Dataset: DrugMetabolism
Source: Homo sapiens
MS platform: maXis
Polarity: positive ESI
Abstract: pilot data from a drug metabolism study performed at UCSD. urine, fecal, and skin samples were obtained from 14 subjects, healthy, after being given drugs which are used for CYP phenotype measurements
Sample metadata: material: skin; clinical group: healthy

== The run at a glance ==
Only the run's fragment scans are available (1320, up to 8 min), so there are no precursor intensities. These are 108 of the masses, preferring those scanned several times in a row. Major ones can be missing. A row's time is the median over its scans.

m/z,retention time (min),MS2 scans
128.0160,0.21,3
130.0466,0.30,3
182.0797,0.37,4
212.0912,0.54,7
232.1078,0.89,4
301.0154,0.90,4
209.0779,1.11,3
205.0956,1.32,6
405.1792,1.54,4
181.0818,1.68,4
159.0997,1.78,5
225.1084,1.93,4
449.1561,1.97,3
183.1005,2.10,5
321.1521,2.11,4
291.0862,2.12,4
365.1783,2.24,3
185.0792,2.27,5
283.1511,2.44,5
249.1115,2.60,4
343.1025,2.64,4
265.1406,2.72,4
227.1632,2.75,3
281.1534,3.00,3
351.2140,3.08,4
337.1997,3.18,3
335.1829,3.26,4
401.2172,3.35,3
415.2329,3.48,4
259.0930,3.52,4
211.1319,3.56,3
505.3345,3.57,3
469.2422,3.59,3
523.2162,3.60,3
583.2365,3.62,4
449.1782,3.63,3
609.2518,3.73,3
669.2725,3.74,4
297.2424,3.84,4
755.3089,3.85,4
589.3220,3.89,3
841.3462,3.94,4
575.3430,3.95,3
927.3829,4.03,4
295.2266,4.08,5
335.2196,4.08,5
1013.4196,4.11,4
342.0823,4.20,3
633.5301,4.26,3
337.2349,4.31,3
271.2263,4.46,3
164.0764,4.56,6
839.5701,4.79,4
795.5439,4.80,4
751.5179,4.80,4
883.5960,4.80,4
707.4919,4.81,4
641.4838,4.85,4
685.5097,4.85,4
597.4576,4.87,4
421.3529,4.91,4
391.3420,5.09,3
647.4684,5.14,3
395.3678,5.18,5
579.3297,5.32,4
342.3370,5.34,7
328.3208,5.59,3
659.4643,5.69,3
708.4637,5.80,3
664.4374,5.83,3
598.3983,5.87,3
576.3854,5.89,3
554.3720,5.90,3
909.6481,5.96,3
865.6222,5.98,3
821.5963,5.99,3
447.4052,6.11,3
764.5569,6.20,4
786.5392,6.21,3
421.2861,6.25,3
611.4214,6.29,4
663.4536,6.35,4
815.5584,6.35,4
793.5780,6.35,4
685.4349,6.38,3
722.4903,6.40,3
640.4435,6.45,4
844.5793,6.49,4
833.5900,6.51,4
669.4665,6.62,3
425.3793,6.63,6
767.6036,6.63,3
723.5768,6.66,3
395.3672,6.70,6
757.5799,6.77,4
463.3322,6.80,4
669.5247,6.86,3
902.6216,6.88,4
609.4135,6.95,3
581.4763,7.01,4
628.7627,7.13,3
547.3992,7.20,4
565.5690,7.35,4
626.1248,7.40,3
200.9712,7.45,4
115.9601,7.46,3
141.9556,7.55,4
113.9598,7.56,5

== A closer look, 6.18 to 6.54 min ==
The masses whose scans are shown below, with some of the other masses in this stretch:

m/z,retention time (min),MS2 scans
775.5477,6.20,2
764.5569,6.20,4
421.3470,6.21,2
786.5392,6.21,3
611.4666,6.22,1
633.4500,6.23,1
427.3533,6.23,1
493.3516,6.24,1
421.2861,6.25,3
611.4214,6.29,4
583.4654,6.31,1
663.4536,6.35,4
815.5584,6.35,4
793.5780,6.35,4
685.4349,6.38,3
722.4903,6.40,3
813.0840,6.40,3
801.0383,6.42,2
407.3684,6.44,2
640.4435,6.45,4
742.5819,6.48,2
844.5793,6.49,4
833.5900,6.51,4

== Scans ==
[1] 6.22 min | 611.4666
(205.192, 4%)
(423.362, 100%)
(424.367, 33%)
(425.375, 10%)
C39H63O5+; most likely C39H62O5 as [M+H]+. No structure assigned. Confidence 0.89. Class: Prenol lipids.
Peak formulas, by exact mass:
205.192 C15H25+
423.362 C30H47O+ (C9H16O4 lost)
425.375 C30H49O+ (C9H14O4 lost)

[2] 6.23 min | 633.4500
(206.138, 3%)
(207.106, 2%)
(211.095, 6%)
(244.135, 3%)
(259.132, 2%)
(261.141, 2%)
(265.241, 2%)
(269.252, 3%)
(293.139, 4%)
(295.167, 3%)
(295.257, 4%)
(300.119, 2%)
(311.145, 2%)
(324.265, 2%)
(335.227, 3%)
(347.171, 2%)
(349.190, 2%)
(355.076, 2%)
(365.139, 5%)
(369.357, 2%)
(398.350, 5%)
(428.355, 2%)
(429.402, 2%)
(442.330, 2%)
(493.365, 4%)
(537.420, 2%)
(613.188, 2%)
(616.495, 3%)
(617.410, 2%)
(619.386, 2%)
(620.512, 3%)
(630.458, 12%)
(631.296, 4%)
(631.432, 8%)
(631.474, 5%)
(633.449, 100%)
Comes out with scan 1, and together they fit one molecule, C39H62O5, as [M+H]+ there and [M+Na]+ here. So this ion is probably C39H62NaO5+.

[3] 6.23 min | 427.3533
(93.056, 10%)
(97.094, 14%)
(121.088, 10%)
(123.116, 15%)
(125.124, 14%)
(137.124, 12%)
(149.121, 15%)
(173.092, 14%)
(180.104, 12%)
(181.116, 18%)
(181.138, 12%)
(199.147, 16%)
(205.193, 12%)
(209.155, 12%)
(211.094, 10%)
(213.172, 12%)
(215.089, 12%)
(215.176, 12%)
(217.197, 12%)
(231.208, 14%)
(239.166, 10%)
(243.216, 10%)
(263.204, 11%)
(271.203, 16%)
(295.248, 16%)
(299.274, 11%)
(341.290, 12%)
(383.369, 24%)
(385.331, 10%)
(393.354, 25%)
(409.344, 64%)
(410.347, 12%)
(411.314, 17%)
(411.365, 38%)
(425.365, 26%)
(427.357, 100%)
Ion formula C29H47O2+; adduct and structure open. This scan alone may not settle the call.

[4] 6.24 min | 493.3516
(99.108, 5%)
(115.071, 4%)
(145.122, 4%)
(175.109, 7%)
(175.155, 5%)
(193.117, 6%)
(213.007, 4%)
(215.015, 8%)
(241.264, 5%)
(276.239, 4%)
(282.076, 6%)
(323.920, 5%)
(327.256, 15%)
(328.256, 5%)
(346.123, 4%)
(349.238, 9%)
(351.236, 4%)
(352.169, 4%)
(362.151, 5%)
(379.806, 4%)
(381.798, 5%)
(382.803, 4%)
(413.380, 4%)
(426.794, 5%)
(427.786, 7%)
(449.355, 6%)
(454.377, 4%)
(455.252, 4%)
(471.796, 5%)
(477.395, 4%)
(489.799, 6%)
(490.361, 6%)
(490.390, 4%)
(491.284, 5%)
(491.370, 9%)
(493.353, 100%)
Ion formula C27H50NaO6+; adduct and structure open. This scan alone may not settle the call.

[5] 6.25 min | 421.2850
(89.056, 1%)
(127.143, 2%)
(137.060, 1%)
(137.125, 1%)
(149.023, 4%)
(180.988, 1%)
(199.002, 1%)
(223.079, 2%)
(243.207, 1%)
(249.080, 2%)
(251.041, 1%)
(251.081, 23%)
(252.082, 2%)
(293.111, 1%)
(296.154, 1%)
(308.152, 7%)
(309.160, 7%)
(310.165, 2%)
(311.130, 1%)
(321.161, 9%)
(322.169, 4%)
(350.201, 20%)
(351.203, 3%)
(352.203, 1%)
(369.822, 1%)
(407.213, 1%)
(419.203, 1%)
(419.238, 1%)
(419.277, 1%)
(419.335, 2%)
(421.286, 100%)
C27H37N2O2+; most likely C27H36N2O2 as [M+H]+. No structure assigned. Confidence 0.93. Class: Anthracenes. This scan alone may not settle the call.
Candidates for C27H36N2O2 [M+H]+, with the chance of each:
1-(2-ethylhexylamino)-4-(pentylamino)anthracene-9,10-dione, CCCCCNc1ccc(NCC(CC)CCCC)c2c1C(=O)c1ccccc1C2=O: 9%
CCCCCCCCNc1ccc(NCCCCC)c2c1C(=O)c1ccccc1C2=O (in silico): 8%
CCCCC(CC)CNc1ccc(NCCC(C)C)c2c1C(=O)c1ccccc1C2=O: 8%
other: 75%
Peak formulas, by exact mass:
137.060 C8H9O2+
251.081 C15H11N2O2+ (C12H26 lost)
309.160 C19H21N2O2+ (C8H16 lost)
321.161 C20H21N2O2+ (C7H16 lost)
421.286 C27H37N2O2+ precursor

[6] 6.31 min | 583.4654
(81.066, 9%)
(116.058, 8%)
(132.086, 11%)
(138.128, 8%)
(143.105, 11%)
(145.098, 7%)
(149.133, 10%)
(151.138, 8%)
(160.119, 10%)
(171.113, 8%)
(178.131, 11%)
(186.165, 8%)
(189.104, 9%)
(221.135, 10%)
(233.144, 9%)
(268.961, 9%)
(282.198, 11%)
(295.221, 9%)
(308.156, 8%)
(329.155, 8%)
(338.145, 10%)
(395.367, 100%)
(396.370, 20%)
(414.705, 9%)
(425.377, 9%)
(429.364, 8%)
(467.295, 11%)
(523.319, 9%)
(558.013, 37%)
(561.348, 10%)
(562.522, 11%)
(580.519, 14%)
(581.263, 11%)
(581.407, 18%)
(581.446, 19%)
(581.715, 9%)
Small ions: 149.133 C11H17+, 138.128 C9H16N+. No confident formula. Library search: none.

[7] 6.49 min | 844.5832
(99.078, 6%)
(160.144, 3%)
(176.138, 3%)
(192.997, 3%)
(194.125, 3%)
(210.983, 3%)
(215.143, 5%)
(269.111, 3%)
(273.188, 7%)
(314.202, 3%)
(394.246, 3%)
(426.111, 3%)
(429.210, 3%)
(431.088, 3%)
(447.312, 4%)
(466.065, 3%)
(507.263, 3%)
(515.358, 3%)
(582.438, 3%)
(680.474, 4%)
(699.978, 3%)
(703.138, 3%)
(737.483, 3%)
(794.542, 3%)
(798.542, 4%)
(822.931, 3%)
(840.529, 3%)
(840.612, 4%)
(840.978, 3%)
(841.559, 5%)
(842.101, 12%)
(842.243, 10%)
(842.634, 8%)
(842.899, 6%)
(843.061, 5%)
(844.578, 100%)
Mass differences fit C2H6O to 798.542. Small ions: 160.144 C7H18N3O+. No confident formula. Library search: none.

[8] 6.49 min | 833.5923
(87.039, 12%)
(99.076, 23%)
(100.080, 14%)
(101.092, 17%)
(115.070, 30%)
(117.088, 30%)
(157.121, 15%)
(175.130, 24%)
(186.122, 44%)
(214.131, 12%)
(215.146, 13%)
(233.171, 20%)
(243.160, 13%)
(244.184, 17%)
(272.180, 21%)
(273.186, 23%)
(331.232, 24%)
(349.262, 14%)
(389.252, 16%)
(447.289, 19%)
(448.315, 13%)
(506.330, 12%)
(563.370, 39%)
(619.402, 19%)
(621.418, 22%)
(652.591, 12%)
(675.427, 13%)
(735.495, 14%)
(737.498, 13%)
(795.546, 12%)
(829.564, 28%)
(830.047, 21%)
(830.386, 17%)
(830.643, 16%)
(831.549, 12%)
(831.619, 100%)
Tentative composition C48H83NO8P+. What was isolated is the M+1 isotope of that ion.

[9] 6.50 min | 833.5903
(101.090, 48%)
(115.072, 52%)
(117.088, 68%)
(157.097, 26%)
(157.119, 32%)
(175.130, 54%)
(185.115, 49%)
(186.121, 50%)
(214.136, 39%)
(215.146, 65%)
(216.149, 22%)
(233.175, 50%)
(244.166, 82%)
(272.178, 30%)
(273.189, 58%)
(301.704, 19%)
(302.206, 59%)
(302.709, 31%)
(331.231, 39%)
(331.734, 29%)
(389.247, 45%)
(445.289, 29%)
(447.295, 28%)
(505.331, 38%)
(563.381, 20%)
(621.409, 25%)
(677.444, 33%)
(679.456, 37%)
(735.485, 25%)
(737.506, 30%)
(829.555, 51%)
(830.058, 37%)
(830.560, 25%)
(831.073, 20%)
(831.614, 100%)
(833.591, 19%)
Tentative composition C48H83NO8P+. What was isolated is the M+1 isotope of that ion. Confidence 0.61.

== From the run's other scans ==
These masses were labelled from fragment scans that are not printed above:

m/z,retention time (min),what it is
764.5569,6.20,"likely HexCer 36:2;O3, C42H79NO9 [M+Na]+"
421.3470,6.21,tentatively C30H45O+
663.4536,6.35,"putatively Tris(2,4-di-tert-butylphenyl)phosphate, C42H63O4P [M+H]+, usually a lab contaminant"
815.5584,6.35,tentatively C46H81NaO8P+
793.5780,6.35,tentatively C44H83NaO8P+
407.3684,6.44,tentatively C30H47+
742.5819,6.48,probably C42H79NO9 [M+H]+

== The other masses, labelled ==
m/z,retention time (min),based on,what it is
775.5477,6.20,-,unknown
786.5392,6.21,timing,probably [M+2Na-H]+ of the molecule that gives 764.5569 (likely HexCer 36:2;O3)
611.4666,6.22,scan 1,probably C39H62O5 [M+H]+
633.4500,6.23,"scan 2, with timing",probably [M+Na]+ of the molecule that gives 611.4666 (C39H62O5)
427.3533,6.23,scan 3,probably C29H47O2+
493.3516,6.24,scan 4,probably C27H50NaO6+
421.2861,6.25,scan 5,probably C27H36N2O2 [M+H]+
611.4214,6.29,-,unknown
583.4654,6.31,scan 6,unknown
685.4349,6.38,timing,"probably [M+Na]+ of the molecule that gives 663.4536 (putatively Tris(2,4-di-tert-butylphenyl)phosphate), usually a lab contaminant"
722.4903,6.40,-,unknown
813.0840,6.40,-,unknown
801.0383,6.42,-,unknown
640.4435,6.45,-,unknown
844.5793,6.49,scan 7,unknown
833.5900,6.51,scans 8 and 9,perhaps an isotope peak of C48H83NO8P+

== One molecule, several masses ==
- At 6.20 min, 2 masses probably come from one molecule, likely HexCer 36:2;O3 (C42H79NO9): 764.5569 [M+Na]+ and 786.5392 [M+2Na-H]+.
- At 6.22 min, 2 masses probably come from one molecule, C39H62O5: 611.4666 [M+H]+ and 633.4500 [M+Na]+.
- At 6.35 min, 2 masses probably come from one molecule, putatively Tris(2,4-di-tert-butylphenyl)phosphate (C42H63O4P), usually a lab contaminant: 663.4536 [M+H]+ and 685.4349 [M+Na]+.